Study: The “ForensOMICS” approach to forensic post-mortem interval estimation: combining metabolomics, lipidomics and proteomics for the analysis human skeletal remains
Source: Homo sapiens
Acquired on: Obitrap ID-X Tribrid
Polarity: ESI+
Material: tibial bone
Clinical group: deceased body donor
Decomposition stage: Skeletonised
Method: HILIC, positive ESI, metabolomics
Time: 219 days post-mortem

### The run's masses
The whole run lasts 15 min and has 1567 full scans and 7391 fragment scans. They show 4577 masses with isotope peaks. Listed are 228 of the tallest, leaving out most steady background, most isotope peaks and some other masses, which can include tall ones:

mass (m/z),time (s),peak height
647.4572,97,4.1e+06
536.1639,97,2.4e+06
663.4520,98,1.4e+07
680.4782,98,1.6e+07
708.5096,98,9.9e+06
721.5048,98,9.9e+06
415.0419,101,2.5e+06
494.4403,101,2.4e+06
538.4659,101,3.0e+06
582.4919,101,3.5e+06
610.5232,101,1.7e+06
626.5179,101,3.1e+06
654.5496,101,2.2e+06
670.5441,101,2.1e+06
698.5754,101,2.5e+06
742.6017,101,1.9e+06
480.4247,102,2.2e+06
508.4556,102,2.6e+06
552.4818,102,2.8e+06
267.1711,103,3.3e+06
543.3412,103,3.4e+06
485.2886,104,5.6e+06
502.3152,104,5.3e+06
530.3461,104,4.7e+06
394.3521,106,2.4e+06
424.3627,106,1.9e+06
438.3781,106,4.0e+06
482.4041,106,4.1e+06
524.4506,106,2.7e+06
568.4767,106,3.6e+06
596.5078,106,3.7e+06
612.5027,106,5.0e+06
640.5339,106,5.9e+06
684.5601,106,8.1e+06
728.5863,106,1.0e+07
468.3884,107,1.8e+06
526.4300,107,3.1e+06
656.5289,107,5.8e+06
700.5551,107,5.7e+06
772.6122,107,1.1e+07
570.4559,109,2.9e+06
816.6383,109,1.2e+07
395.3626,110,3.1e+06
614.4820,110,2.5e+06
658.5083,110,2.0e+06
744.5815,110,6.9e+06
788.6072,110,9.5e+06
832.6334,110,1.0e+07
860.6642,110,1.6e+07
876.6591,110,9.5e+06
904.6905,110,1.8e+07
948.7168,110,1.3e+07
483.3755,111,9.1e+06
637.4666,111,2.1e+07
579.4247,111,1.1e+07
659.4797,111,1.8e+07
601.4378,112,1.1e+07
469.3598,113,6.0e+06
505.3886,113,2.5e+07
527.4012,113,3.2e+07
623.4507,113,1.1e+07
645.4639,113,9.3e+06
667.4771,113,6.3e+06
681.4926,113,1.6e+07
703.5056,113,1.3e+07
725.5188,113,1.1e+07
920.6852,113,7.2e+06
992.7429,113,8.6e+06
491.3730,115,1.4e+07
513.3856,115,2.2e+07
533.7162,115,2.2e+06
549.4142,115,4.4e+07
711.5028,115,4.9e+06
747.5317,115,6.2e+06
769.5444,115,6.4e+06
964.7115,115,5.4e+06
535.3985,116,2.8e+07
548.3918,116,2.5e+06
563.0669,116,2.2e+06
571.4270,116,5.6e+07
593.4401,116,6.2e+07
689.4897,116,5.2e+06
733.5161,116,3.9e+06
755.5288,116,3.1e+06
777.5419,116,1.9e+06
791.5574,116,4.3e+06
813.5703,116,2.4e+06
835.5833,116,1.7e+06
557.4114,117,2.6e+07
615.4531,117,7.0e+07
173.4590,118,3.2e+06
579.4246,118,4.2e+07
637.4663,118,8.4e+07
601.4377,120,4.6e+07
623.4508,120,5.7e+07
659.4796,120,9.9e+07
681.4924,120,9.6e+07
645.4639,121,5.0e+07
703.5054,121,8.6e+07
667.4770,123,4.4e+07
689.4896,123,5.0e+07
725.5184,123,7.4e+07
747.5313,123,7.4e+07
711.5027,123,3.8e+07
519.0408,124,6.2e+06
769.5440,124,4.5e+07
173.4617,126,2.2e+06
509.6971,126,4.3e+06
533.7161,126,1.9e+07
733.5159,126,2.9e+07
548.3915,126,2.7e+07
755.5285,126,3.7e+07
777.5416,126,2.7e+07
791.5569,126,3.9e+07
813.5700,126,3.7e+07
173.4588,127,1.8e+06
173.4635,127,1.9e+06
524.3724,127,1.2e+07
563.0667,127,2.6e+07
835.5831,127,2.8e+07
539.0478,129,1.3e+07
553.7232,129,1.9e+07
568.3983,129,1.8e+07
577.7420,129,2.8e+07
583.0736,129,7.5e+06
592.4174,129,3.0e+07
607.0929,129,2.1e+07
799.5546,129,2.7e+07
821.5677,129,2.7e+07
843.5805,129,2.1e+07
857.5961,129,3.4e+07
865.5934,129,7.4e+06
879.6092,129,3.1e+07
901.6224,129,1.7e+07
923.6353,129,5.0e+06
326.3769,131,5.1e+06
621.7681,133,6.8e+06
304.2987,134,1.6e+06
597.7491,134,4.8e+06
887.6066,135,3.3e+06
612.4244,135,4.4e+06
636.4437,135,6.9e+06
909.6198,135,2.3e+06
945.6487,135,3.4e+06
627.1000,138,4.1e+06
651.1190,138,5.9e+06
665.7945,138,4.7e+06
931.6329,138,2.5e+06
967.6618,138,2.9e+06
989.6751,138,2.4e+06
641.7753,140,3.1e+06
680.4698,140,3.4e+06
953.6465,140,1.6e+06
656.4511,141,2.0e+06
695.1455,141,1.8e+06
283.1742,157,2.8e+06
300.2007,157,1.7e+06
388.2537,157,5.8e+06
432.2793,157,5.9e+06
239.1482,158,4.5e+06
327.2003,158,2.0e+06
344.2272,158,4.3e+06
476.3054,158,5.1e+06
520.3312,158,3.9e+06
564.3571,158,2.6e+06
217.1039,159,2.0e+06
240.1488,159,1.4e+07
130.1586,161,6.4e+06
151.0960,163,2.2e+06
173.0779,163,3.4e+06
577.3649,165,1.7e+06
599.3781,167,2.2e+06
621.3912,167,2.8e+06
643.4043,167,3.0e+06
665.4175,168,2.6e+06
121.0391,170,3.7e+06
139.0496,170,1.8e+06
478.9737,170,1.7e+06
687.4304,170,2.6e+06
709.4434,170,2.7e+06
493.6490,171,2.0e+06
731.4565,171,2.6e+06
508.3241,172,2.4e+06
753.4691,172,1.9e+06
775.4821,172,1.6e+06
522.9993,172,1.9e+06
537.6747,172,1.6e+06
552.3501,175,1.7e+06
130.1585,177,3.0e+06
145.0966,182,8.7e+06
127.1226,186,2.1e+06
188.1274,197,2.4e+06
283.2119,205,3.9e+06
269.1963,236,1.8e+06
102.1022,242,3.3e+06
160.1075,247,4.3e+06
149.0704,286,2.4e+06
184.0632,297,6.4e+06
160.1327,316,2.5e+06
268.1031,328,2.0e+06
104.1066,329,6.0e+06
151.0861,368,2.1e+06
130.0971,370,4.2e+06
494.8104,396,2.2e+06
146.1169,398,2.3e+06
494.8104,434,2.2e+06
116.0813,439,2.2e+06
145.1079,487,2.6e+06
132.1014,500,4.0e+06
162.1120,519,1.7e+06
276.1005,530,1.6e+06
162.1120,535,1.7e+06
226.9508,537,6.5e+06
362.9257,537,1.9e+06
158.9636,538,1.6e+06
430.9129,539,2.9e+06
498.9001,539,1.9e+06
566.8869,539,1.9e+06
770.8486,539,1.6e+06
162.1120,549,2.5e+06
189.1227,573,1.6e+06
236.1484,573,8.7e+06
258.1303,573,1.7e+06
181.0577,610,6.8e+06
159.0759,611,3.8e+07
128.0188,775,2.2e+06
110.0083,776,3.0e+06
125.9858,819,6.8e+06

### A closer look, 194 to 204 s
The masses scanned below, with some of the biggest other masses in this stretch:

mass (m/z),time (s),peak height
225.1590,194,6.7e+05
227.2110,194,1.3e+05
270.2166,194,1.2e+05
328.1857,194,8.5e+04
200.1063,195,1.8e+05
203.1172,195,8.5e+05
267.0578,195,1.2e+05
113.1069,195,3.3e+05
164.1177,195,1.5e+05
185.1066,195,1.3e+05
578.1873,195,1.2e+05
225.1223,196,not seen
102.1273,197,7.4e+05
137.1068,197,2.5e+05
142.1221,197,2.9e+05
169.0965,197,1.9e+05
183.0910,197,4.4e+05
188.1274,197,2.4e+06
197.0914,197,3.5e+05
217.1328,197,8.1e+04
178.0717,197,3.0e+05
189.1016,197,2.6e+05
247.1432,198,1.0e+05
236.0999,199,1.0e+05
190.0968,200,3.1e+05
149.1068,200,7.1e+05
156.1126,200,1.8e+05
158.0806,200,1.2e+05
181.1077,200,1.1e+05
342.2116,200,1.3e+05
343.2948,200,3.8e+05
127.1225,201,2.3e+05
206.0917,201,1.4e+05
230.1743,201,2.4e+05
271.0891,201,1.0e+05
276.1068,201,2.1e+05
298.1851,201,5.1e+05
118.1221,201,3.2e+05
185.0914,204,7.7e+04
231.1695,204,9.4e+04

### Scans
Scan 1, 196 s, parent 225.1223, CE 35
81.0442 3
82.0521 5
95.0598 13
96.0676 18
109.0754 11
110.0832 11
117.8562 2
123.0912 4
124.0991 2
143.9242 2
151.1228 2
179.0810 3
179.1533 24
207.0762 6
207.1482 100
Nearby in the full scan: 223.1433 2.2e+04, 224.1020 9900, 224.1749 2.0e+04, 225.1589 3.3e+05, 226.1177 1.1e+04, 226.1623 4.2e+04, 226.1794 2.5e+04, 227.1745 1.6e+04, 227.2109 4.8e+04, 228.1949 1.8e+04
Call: Ion formula probably C11H17N2O3+. This scan alone may not settle the call.

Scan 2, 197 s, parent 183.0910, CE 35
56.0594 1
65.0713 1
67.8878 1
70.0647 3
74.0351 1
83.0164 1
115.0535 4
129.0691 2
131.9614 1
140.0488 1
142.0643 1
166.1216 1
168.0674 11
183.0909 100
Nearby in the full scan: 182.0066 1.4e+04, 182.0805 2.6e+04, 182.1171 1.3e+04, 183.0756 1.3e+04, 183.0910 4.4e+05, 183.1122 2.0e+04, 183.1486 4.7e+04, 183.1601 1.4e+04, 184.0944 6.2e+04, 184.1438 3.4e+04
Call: Likely formula C12H10N2 ([M+H]+, ion C12H11N2+).
Assigned peaks:
183.0909 C12H11N2+ (precursor)
168.0674 C11H8N2+•
142.0643 C10H8N+ (loss of C2H3N)
140.0488 C10H6N+ (loss of C2H5N)
129.0691 C10H9+ (loss of C2H2N2)
115.0535 C9H7+ (loss of C3H4N2)
Chance of each structure for C12H10N2 [M+H]+:
0.30 Harman, Cc1nccc2c1[nH]c1ccccc12
0.70 other

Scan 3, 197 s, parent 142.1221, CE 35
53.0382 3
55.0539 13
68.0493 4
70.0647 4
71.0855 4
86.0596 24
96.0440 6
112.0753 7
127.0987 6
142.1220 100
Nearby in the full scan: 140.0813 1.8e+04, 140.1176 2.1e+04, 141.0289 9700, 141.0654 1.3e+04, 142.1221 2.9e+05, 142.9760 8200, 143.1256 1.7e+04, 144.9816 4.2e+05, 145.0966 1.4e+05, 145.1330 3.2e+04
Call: Ion formula C8H16NO+; adduct and structure open. Possibly formed in the source.
Assigned peaks:
142.1220 C8H16NO+ (precursor)
112.0753 C6H10NO+ (loss of C2H6)
86.0596 C4H8NO+ (loss of C4H8)
71.0855 C5H11+ (loss of C3H5NO)
70.0647 C4H8N+ (loss of C4H8O)
68.0493 C4H6N+ (loss of C4H10O)
55.0539 C4H7+ (loss of C4H9NO)
53.0382 C4H5+ (loss of C4H11NO)

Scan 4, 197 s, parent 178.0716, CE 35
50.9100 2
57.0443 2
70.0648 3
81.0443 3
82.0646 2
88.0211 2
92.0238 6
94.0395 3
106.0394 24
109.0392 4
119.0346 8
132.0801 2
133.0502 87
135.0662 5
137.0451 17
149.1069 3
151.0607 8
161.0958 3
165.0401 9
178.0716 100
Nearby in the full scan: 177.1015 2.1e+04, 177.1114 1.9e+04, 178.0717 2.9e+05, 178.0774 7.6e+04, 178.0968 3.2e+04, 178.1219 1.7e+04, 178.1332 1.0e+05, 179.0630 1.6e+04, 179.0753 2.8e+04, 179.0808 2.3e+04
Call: Likely formula C7H7N5O ([M+H]+, ion C7H8N5O+).
Assigned peaks:
178.0716 C7H8N5O+ (precursor)
151.0607 C6H7N4O+ (loss of HCN)
137.0451 C5H5N4O+ (loss of C2H3N)
135.0662 C6H7N4+ (loss of HNCO)
133.0502 C6H5N4+ (loss of CH3NO)
119.0346 C5H3N4+ (loss of C2H5NO)
109.0392 C5H5N2O+ (loss of C2H3N3)
106.0394 C5H4N3+ (loss of C2H4N2O)
92.0238 C4H2N3+ (loss of C3H6N2O)
Chance of each structure for C7H7N5O [M+H]+:
0.10 2-Amino-4-hydroxypteridine, Cc1cnc2[nH]c(=N)nc(O)c2n1
0.05 2-(methylamino)-1H-pteridin-4-one, CNc1nc(=O)c2nccnc2[nH]1
0.85 other

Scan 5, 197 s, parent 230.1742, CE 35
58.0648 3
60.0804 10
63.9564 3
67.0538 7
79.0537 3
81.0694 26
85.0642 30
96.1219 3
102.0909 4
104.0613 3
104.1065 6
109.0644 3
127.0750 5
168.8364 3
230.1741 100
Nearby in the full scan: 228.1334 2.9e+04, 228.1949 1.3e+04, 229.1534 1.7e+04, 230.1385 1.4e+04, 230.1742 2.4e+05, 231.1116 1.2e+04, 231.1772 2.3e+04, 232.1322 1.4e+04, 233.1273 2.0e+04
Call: Ion formula C12H24NO3+; adduct and structure open.
Assigned peaks:
230.1741 C12H24NO3+ (precursor)
127.0750 C7H11O2+
109.0644 C7H9O+
104.1065 C5H14NO+
102.0909 C5H12NO+
85.0642 C5H9O+
81.0694 C6H9+
79.0537 C6H7+
67.0538 C5H7+
60.0804 C3H10N+
58.0648 C3H8N+

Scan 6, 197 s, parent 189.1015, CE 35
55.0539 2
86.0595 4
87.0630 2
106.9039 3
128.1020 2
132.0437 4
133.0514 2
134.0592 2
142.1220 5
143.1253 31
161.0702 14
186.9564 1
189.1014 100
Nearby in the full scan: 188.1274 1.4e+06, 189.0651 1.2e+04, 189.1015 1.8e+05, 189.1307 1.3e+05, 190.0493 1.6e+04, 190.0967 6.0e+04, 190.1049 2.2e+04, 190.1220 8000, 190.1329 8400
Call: Ion formula C11H13N2O+; adduct and structure open. This scan alone may not settle the call.

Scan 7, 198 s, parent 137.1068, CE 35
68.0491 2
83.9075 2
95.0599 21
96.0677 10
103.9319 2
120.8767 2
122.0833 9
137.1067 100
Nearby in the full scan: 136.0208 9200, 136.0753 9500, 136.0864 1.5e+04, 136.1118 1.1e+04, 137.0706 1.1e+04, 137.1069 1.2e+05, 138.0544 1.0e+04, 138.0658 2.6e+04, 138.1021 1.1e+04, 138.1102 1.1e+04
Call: Likely formula C8H12N2 ([M+H]+, ion C8H13N2+).
Assigned peaks:
137.1067 C8H13N2+ (precursor)
122.0833 C7H10N2+•
95.0599 C5H7N2+ (loss of C3H6)
68.0491 C4H6N+ (loss of C4H7N)
Chance of each structure:
0.15 2-Isopropyl-5-methylpyrazine, Cc1cnc(C(C)C)cn1 as [M+H]+
0.03 1-methyl-2-propan-2-ylpyrazin-1-ium, CC(C)c1cncc[n+]1C as [M]+
0.82 other

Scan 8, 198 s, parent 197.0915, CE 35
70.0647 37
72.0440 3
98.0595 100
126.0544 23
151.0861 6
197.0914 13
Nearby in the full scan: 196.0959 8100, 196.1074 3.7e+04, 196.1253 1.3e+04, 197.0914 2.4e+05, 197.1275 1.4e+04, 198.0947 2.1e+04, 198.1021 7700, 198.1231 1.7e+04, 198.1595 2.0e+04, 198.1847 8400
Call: Ion formula C9H13N2O3+; adduct and structure open.
Assigned peaks:
197.0914 C9H13N2O3+ (precursor)
151.0861 C8H11N2O+ (loss of CH2O2)
126.0544 C6H8NO2+ (loss of C3H5NO)
98.0595 C5H8NO+ (loss of C4H5NO2)
70.0647 C4H8N+
Chance of each structure for C9H14N2O4 [M+H-H2O]+:
0.23 2-[[2-(2-oxopyrrolidin-1-yl)acetyl]amino]propanoic acid, CC(NC(=O)CN1CCCC1=O)C(=O)O
0.77 other

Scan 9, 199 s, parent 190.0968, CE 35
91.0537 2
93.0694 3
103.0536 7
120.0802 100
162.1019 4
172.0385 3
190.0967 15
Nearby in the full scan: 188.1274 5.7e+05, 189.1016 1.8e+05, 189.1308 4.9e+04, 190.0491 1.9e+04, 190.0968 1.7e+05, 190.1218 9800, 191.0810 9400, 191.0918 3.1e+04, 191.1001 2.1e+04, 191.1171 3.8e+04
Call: Likely formula C10H11N3O ([M+H]+, ion C10H12N3O+).
Assigned peaks:
190.0967 C10H12N3O+ (precursor)
120.0802 C8H10N+ (loss of C2H2N2O)
103.0536 C8H7+ (loss of C2H5N3O)
Chance of each structure for C10H11N3O [M+H]+:
0.13 2-amino-4-benzyl-1,4-dihydroimidazol-5-one, NC1=NC(Cc2ccccc2)C(=O)N1
0.87 other

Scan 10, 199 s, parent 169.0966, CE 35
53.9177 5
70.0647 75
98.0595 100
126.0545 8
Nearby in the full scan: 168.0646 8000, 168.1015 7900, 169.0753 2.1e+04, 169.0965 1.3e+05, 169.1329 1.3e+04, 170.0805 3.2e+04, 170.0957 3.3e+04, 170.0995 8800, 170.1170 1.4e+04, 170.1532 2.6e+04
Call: Ion formula C8H13N2O2+; adduct and structure open.
Assigned peaks:
126.0545 C6H8NO2+ (loss of C2H5N)
98.0595 C5H8NO+ (loss of C3H5NO)
70.0647 C4H8N+ (loss of C4H5NO2)

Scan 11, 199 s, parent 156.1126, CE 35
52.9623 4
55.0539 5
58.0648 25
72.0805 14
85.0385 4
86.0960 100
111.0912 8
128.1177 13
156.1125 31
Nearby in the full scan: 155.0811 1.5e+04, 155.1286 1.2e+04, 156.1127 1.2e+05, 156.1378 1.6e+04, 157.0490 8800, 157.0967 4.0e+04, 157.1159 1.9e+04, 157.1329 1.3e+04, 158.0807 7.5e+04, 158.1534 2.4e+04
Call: Likely formula C7H13N3O ([M+H]+, ion C7H14N3O+).
Assigned peaks:
156.1125 C7H14N3O+ (precursor)
128.1177 C6H14N3+ (loss of CO)
111.0912 C6H11N2+ (loss of CH3NO)
86.0960 C5H12N+ (loss of C2H2N2O)
72.0805 C4H10N+ (loss of C3H4N2O)
58.0648 C3H8N+ (loss of C4H6N2O)
55.0539 C4H7+

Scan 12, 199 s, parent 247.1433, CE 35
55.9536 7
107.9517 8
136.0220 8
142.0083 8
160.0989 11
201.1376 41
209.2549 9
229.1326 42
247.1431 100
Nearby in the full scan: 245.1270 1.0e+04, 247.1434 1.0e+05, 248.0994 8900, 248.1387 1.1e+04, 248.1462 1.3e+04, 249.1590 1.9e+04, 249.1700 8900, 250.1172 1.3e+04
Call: Ion formula C14H19N2O2+; adduct and structure open.
Assigned peaks:
247.1431 C14H19N2O2+ (precursor)
229.1326 C14H17N2O+ (loss of H2O)
201.1376 C13H17N2+ (loss of CH2O2)
160.0989 C10H12N2+•

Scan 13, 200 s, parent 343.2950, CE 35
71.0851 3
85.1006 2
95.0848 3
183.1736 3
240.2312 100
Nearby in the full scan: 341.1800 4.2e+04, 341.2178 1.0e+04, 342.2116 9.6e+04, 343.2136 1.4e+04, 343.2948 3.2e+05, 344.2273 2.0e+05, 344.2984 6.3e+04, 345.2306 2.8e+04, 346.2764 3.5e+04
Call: Lauramidopropyl betaine, C19H39N2O3, [M]+, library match (level 2). SMILES CCCCCCCCCCCC(=O)NCCC[N+](C)(C)CC(=O)O Chain, branch and double-bond positions are not determined. (Carboxylic acids and derivatives).
Assigned peaks:
240.2312 C15H30NO+
95.0848 C7H11+
85.1006 C6H13+
71.0851 C5H11+

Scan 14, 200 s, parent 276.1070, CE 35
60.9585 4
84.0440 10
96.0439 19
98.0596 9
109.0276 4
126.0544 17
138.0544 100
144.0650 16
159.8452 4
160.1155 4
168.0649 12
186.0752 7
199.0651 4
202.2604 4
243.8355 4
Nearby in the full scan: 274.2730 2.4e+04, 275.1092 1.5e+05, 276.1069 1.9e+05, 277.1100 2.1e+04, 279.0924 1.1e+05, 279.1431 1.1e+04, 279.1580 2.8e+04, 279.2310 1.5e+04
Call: [M+H-H2O]+ of C11H19NO8; best candidate, uncertain: N-Acetylmuramic Acid, CC(=O)NC1C(O)OC(CO)C(O)C1OC(C)C(=O)O. Class: Organooxygen compounds.
Assigned peaks:
186.0752 C8H12NO4+ (loss of C3H6O3)
168.0649 C8H10NO3+
144.0650 C6H10NO3+
138.0544 C7H8NO2+
126.0544 C6H8NO2+
98.0596 C5H8NO+
96.0439 C5H6NO+
84.0440 C4H6NO+
Chance of each structure:
0.66 N-Acetylmuramic Acid, CC(=O)NC1C(O)OC(CO)C(O)C1OC(C)C(=O)O as [M+H-H2O]+
0.13 CC(O)=NC1C2OCC(O2)C(O)C1OC(C)C(=O)O as [M+H]+
0.21 other

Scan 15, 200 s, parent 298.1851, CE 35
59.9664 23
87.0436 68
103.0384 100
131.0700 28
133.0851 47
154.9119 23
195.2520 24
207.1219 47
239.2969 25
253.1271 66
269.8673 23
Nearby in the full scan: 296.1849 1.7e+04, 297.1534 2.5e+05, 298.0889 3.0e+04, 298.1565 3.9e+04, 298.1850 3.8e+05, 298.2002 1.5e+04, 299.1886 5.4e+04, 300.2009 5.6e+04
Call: Ion formula probably C12H28NO7+.
Assigned peaks:
253.1271 C10H21O7+ (loss of C2H7N)
207.1219 C9H19O5+ (loss of C3H9NO2)
133.0851 C6H13O3+
131.0700 C6H11O3+
103.0384 C4H7O3+
87.0436 C4H7O2+
Chance of each structure for C12H24O7 [M+NH4]+:
0.20 CCOC(=O)COCCOCCOCCOCCO
0.03 COC(=O)CCOCCOCCOCCOCCO
0.77 other

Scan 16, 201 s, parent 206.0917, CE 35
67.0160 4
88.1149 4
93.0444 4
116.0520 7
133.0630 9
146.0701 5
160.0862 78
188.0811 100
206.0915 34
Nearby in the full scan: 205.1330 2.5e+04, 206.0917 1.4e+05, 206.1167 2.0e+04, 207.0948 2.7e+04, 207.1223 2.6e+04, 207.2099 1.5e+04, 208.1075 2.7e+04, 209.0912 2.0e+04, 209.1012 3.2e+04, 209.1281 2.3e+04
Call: Likely formula C10H11N3O2 ([M+H]+, ion C10H12N3O2+).
Assigned peaks:
206.0915 C10H12N3O2+ (precursor)
188.0811 C10H10N3O+ (loss of H2O)
160.0862 C9H10N3+ (loss of CH2O2)
146.0701 C8H8N3+ (loss of C2H4O2)
93.0444 C5H5N2+
Chance of each structure for C10H11N3O2 [M+H]+:
0.46 4-(1H-imidazo[4,5-b]pyridin-2-yl)butanoic acid, O=C(O)CCCc1nc2ncccc2[nH]1
0.54 other

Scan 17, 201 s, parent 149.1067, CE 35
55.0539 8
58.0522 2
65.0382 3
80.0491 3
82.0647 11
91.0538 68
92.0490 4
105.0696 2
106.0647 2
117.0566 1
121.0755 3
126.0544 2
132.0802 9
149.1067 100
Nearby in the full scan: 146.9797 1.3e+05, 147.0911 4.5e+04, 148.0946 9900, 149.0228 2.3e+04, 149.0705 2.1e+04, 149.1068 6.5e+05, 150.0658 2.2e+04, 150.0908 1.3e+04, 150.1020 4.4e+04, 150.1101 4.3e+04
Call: Ion formula C9H13N2+; adduct and structure open.
Assigned peaks:
149.1067 C9H13N2+ (precursor)
132.0802 C9H10N+ (loss of NH3)
121.0755 C7H9N2+ (loss of C2H4)
92.0490 C6H6N+ (loss of C3H7N)
91.0538 C7H7+ (loss of C2H6N2)
82.0647 C5H8N+ (loss of C4H5N)
80.0491 C5H6N+ (loss of C4H7N)
65.0382 C5H5+ (loss of C4H8N2)
55.0539 C4H7+ (loss of C5H6N2)
Chance of each structure for C9H12N2 [M+H]+:
0.05 benzyl(ethyl)diazene, CCN=NCc1ccccc1
0.05 7-Methyl-1,2,3,4-tetrahydro-1,8-naphthyridine, Cc1ccc2c(n1)NCCC2
0.90 other

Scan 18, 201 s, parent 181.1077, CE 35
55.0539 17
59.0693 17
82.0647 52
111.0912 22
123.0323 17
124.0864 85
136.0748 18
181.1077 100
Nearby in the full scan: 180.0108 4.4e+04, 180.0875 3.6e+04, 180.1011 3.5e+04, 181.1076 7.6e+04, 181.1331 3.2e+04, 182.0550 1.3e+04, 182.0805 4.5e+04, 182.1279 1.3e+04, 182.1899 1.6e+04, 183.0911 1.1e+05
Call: Likely formula C8H12N4O ([M+H]+, ion C8H13N4O+).
Assigned peaks:
181.1077 C8H13N4O+ (precursor)
124.0864 C6H10N3+ (loss of C2H3NO)
111.0912 C6H11N2+ (loss of C2H2N2O)
82.0647 C5H8N+ (loss of C3H5N3O)
55.0539 C4H7+

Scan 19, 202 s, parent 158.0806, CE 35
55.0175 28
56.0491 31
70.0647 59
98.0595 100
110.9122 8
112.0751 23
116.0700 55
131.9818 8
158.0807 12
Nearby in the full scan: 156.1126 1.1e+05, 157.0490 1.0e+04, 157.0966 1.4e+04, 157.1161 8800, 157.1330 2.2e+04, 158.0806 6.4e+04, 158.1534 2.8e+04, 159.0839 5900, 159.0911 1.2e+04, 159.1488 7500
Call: Ion formula C7H12NO3+; adduct and structure open. This scan alone may not settle the call.
Assigned peaks:
158.0807 C7H12NO3+ (precursor)
116.0700 C5H10NO2+ (loss of C2H2O)
112.0751 C6H10NO+ (loss of CH2O2)
98.0595 C5H8NO+ (loss of C2H4O2)
70.0647 C4H8N+ (loss of C3H4O3)
56.0491 C3H6N+
55.0175 C3H3O+

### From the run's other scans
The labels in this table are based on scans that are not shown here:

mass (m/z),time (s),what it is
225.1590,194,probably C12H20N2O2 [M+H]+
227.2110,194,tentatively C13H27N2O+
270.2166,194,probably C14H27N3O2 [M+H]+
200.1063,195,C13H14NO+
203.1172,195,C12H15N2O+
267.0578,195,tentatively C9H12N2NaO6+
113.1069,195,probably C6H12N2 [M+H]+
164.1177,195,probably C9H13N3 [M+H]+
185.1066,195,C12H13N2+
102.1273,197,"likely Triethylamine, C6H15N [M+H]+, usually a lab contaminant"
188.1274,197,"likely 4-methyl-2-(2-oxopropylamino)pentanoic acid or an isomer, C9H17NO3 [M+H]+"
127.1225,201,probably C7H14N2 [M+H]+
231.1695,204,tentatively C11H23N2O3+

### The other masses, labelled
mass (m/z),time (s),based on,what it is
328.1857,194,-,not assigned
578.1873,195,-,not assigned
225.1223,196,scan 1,"tentatively C11H17N2O3+ (not in the survey scan, so doubtful)"
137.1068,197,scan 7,probably C8H12N2 [M+H]+
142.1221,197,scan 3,C8H16NO+
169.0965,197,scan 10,C8H13N2O2+
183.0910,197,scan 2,probably C12H10N2 [M+H]+
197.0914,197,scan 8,C9H13N2O3+
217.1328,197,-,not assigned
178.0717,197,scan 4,probably C7H7N5O [M+H]+
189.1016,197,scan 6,probably C11H13N2O+
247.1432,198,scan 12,C14H19N2O2+
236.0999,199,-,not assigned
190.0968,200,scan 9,probably C10H11N3O [M+H]+
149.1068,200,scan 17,C9H13N2+
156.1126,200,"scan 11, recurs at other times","probably C7H13N3O [M+H]+ (perhaps background, or a peak's tail)"
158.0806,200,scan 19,probably C7H12NO3+
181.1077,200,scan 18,probably C8H12N4O [M+H]+
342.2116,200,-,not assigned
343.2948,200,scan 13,"putatively Lauramidopropyl betaine or an isomer, C19H39N2O3 [M]+, usually a lab contaminant"
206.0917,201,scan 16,probably C10H11N3O2 [M+H]+
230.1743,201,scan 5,C12H24NO3+
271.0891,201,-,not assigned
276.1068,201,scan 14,"tentatively N-Acetylmuramic Acid, C11H19NO8 [M+H-H2O]+"
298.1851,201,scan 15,tentatively C12H28NO7+
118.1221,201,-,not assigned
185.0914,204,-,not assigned